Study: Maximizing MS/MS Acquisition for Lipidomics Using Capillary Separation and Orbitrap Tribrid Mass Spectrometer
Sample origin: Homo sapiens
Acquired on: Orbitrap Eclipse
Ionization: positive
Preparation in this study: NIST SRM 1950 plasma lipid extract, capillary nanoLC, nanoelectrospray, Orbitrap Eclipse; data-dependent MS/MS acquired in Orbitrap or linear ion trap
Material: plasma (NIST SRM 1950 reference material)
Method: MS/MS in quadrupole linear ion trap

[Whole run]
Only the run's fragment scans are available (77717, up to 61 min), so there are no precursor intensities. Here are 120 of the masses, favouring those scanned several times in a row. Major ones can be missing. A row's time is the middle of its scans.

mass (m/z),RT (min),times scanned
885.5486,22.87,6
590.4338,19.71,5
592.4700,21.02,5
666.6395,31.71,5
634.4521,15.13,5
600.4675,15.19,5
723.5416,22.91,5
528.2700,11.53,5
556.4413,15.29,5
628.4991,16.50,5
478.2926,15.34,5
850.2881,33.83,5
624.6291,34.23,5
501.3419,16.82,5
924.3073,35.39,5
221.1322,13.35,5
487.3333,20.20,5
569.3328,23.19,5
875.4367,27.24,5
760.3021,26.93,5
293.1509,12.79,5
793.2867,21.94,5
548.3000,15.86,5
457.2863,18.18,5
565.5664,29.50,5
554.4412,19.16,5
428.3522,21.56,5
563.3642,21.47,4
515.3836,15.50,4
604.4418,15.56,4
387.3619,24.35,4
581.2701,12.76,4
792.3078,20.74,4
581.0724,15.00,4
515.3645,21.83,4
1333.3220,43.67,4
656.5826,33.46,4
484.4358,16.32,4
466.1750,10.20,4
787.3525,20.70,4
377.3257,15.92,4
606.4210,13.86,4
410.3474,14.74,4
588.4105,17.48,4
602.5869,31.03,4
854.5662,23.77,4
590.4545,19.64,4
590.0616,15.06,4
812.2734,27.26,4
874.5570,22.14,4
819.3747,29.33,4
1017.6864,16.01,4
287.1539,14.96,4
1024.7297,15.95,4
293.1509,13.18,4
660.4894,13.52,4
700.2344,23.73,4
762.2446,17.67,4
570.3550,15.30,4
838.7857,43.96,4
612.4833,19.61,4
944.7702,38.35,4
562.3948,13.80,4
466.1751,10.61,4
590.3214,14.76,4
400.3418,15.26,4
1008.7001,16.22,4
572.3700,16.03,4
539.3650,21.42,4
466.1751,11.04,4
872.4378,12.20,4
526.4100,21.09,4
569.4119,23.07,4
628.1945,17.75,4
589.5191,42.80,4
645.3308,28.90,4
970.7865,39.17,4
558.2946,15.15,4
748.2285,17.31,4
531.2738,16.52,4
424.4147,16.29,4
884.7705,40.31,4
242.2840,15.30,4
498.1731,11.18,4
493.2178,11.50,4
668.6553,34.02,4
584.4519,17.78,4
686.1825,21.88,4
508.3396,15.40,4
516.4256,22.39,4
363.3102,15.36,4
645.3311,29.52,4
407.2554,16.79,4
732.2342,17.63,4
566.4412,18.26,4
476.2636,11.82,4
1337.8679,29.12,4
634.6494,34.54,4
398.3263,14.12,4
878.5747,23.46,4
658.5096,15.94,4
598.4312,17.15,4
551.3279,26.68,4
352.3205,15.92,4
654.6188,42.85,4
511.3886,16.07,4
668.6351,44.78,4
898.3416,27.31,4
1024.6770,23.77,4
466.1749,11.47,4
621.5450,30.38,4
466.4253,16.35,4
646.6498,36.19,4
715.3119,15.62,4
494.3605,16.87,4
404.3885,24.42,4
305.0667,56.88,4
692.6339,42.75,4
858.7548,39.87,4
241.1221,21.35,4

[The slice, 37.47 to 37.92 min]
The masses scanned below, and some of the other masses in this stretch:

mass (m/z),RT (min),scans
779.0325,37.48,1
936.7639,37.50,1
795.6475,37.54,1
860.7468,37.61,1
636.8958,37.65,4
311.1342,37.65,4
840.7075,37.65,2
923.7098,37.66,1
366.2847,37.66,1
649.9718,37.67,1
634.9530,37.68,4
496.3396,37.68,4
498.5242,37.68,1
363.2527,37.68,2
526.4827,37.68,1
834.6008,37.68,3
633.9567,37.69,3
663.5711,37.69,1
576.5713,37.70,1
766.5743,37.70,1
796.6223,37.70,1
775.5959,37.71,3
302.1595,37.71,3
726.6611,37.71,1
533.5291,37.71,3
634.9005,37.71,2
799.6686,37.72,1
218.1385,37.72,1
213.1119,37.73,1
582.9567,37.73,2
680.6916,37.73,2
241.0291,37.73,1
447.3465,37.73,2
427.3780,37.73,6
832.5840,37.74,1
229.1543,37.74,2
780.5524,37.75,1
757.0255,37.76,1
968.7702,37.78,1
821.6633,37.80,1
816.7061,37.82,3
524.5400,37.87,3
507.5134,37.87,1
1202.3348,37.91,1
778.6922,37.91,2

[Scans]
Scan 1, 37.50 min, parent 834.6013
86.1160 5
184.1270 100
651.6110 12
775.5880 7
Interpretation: Best ion formula, uncertain: C48H85NO8P+. This scan alone may not settle the call. Much of the strong signal is not assigned to this ion.

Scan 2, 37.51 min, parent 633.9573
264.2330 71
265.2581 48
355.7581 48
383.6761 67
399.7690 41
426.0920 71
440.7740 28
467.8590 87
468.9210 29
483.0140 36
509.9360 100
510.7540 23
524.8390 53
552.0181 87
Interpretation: Reads as inorganic or metal-containing ion. Estimated probability 0.65.

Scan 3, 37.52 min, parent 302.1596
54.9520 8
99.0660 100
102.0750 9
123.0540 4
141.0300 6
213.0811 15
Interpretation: Best ion formula, uncertain: C14H24NO6+. This scan alone may not settle the call.

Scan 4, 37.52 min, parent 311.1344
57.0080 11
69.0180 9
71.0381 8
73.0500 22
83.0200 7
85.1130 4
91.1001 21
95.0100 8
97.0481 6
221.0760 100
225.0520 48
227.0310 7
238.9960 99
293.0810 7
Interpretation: Reads as siloxane background ion. This scan alone may not settle the call. Estimated probability 0.93.

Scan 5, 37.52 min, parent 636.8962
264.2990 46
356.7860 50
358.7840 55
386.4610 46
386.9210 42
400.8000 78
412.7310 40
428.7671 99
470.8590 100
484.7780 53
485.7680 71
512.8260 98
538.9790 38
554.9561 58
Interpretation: Reads as inorganic or metal-containing ion. Estimated probability 0.65.

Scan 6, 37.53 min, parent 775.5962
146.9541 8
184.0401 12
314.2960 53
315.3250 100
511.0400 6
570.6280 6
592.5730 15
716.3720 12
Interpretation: Lipid PC 34:2 (C42H80NO8P, [M+NH4]+); chains and positions are not fixed. Estimated probability 0.98.
Peaks: 315.3250: C20H43O2+

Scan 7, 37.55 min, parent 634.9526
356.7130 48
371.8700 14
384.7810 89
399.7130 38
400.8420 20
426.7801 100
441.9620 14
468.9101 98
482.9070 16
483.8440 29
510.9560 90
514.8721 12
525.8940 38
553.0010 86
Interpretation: Reads as inorganic or metal-containing ion. Estimated probability 0.65.

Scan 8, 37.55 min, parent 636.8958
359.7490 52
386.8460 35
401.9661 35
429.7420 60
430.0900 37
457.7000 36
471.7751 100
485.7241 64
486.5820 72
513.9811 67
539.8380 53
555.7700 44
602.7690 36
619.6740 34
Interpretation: Reads as inorganic or metal-containing ion. Estimated probability 0.65.

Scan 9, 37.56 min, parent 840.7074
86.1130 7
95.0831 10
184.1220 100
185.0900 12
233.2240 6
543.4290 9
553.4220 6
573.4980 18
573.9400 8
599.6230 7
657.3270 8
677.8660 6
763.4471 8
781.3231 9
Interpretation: Best ion formula, uncertain: C53H94NO6+. Much of the strong signal is not assigned to this ion.

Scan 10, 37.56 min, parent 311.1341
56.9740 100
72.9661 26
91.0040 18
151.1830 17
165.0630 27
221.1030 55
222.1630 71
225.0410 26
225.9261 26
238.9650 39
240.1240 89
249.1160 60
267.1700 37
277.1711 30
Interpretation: Reads as siloxane background ion. This scan alone may not settle the call. Estimated probability 0.93.

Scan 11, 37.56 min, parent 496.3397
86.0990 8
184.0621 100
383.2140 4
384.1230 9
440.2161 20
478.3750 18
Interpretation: Best ion formula, uncertain: C24H51NO7P+. This scan alone may not settle the call.

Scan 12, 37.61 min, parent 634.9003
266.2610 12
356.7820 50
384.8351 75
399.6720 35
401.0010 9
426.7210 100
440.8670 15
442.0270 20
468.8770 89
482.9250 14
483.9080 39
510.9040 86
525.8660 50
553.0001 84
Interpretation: Reads as inorganic or metal-containing ion. Estimated probability 0.65.

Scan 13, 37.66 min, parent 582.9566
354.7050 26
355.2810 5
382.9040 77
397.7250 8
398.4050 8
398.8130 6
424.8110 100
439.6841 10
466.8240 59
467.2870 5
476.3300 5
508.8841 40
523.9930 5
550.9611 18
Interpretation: Reads as inorganic or metal-containing ion. Estimated probability 0.65.

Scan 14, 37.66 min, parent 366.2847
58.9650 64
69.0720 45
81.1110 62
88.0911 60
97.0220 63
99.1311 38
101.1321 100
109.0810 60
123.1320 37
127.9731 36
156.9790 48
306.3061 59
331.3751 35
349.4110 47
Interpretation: Best ion formula, uncertain: C18H40NO6+. Much of the strong signal is not assigned to this ion.

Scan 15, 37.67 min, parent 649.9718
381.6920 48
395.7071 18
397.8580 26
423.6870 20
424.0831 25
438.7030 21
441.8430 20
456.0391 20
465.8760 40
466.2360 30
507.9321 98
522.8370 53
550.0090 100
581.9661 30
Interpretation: Reads as inorganic or metal-containing ion. Estimated probability 0.65.

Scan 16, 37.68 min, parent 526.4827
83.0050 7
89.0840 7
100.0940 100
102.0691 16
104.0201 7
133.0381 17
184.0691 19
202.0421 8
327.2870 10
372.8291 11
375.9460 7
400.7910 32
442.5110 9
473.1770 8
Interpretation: Best ion formula, uncertain: C32H64NO4+. Much of the strong signal is not assigned to this ion.

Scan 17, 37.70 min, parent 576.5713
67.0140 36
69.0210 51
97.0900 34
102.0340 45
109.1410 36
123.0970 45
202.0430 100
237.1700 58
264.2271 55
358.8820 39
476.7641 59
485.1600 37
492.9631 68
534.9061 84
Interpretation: No annotation.

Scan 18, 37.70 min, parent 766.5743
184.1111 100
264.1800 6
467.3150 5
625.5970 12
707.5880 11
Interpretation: Best ion formula, uncertain: C44H81NO7P+. Estimated probability 0.74.
Peaks: 184.1111: C13H14N+

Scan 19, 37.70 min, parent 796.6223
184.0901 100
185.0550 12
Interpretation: Best ion formula, uncertain: C46H87NO7P+.

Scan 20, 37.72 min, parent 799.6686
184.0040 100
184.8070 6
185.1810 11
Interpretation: The ion is C46H92N2O6P+. This scan alone may not settle the call.

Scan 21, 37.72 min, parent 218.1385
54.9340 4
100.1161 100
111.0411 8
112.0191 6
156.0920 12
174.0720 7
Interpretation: Best ion formula, uncertain: C10H20NO4+. Much of the strong signal is not assigned to this ion.

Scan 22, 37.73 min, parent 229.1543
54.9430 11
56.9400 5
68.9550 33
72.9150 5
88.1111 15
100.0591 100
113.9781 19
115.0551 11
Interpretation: Best ion formula, uncertain: C11H21N2O3+. This scan alone may not settle the call. Much of the strong signal is not assigned to this ion.

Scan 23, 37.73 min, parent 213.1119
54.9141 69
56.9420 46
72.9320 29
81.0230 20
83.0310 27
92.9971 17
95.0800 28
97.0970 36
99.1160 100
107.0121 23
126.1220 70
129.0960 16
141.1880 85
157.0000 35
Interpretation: Best ion formula, uncertain: C11H17O4+. Much of the strong signal is not assigned to this ion.

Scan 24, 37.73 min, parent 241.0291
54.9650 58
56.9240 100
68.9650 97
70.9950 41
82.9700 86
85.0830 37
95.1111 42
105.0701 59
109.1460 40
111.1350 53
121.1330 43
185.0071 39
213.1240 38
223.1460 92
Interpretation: Not annotated.

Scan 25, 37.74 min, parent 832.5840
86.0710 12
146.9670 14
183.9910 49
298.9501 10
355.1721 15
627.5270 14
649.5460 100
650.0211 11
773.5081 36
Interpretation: C46H84NNaO8P+; most likely C46H84NO8P as [M+Na]+. No structure assigned. This scan alone may not settle the call. Estimated probability 0.90.
Peaks: 773.5081: C43H75NaO8P+ loss of C3H9N

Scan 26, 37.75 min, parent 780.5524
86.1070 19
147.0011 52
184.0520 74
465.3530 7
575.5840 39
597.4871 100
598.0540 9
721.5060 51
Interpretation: C42H80NNaO8P+; most likely C42H80NO8P as [M+Na]+. No structure assigned. Estimated probability 0.91. Likely class: Glycerophospholipids. This scan alone may not settle the call.
Peaks: 465.3530: C26H50NaO5+; 597.4871: C39H65O4+

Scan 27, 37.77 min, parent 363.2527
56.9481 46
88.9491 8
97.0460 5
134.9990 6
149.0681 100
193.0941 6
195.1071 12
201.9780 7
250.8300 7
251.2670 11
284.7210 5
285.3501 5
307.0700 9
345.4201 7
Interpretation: Best ion formula, uncertain: C22H35O4+. Much of the strong signal is not assigned to this ion.

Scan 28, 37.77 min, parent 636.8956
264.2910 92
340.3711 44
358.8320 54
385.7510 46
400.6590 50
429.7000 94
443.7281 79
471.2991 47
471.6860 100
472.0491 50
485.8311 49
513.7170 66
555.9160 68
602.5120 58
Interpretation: Reads as inorganic or metal-containing ion. Estimated probability 0.65.

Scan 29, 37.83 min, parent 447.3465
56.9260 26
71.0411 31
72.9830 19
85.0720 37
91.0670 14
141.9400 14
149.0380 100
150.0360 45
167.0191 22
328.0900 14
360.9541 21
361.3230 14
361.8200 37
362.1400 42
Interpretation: Best ion formula, uncertain: C28H47O4+. Much of the strong signal is not assigned to this ion.

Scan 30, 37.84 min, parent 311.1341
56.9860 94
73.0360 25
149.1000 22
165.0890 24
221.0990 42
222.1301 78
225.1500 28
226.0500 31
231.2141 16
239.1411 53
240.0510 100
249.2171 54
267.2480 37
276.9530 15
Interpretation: Reads as siloxane background ion. This scan alone may not settle the call. Estimated probability 0.93.

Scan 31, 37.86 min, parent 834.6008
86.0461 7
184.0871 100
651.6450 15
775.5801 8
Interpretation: Best ion formula, uncertain: C48H85NO8P+. This scan alone may not settle the call. Estimated probability 0.72.
Peaks: 184.0871: C13H12O+•

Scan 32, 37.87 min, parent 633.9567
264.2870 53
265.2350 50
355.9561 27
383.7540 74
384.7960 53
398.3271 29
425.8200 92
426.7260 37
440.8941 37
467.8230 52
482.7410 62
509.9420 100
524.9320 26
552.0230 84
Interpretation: Reads as inorganic or metal-containing ion. Estimated probability 0.65.

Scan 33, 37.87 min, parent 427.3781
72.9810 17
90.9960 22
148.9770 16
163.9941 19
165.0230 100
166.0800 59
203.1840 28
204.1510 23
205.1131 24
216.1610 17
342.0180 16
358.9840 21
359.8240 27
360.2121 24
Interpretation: The ion is C26H51O4+. This scan alone may not settle the call. Much of the strong signal is not assigned to this ion.

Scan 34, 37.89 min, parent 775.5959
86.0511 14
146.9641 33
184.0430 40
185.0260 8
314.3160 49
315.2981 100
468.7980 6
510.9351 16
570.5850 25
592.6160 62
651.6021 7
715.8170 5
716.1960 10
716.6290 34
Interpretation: Best ion formula, uncertain: C42H84N2O8P+.

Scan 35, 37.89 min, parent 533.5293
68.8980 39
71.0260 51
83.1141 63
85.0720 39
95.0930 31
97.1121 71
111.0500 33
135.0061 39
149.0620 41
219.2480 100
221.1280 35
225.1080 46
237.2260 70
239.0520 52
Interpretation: No annotation.

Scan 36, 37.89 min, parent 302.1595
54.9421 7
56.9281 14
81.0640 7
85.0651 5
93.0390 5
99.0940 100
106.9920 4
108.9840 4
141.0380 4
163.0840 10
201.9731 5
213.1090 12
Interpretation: The ion is C14H24NO6+. This scan alone may not settle the call. Much of the strong signal is not assigned to this ion.

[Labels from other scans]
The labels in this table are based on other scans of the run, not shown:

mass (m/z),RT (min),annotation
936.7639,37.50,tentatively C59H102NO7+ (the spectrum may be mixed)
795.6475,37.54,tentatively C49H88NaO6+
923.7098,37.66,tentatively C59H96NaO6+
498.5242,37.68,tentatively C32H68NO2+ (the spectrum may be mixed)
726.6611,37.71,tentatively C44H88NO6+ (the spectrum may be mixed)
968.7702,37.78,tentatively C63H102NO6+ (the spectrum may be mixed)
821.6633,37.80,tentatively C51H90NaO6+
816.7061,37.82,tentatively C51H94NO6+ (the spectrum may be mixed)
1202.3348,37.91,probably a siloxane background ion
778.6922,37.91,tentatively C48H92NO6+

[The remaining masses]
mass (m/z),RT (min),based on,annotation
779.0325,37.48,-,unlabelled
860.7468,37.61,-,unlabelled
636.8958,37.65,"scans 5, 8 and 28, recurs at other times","probably an inorganic or metal-containing ion (perhaps background, or a peak's tail)"
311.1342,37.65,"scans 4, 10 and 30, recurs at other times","probably a siloxane background ion (perhaps background, or a peak's tail)"
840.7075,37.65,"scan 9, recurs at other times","tentatively C53H94NO6+ (the spectrum may be mixed) (perhaps background, or a peak's tail)"
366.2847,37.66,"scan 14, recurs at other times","tentatively C18H40NO6+ (the spectrum may be mixed) (perhaps background, or a peak's tail)"
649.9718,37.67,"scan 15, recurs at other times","probably an inorganic or metal-containing ion (perhaps background, or a peak's tail)"
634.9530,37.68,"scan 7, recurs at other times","probably an inorganic or metal-containing ion (perhaps background, or a peak's tail)"
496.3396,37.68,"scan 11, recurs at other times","tentatively C24H51NO7P+ (perhaps background, or a peak's tail)"
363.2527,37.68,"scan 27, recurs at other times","tentatively C22H35O4+ (the spectrum may be mixed) (perhaps background, or a peak's tail)"
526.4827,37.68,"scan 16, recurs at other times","tentatively C32H64NO4+ (the spectrum may be mixed) (perhaps background, or a peak's tail)"
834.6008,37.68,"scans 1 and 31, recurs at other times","tentatively C48H85NO8P+ (the spectrum may be mixed) (perhaps background, or a peak's tail)"
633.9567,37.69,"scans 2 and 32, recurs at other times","probably an inorganic or metal-containing ion (perhaps background, or a peak's tail)"
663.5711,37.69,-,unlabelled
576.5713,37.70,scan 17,unlabelled
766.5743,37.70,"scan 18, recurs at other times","tentatively C44H81NO7P+ (perhaps background, or a peak's tail)"
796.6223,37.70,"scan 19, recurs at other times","tentatively C46H87NO7P+ (perhaps background, or a peak's tail)"
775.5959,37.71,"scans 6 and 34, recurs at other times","PC 34:2, C42H80NO8P [M+NH4]+ (perhaps background, or a peak's tail)"
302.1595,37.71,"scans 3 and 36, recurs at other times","tentatively C14H24NO6+ (perhaps background, or a peak's tail)"
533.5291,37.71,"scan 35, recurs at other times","unlabelled (perhaps background, or a peak's tail)"
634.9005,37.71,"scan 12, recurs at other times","probably an inorganic or metal-containing ion (perhaps background, or a peak's tail)"
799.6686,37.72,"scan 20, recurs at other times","probably C46H92N2O6P+ (perhaps background, or a peak's tail)"
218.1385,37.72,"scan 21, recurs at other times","tentatively C10H20NO4+ (the spectrum may be mixed) (perhaps background, or a peak's tail)"
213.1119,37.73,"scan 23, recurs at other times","tentatively C11H17O4+ (the spectrum may be mixed) (perhaps background, or a peak's tail)"
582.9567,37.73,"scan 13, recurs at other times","probably an inorganic or metal-containing ion (perhaps background, or a peak's tail)"
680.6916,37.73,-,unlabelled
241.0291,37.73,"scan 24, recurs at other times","unlabelled (perhaps background, or a peak's tail)"
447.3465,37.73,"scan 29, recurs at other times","tentatively C28H47O4+ (the spectrum may be mixed) (perhaps background, or a peak's tail)"
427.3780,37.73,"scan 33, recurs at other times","probably C26H51O4+ (the spectrum may be mixed) (perhaps background, or a peak's tail)"
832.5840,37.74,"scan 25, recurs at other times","probably C46H84NO8P [M+Na]+ (perhaps background, or a peak's tail)"
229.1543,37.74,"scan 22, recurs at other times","tentatively C11H21N2O3+ (the spectrum may be mixed) (perhaps background, or a peak's tail)"
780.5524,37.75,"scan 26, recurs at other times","probably C42H80NO8P [M+Na]+ (perhaps background, or a peak's tail)"
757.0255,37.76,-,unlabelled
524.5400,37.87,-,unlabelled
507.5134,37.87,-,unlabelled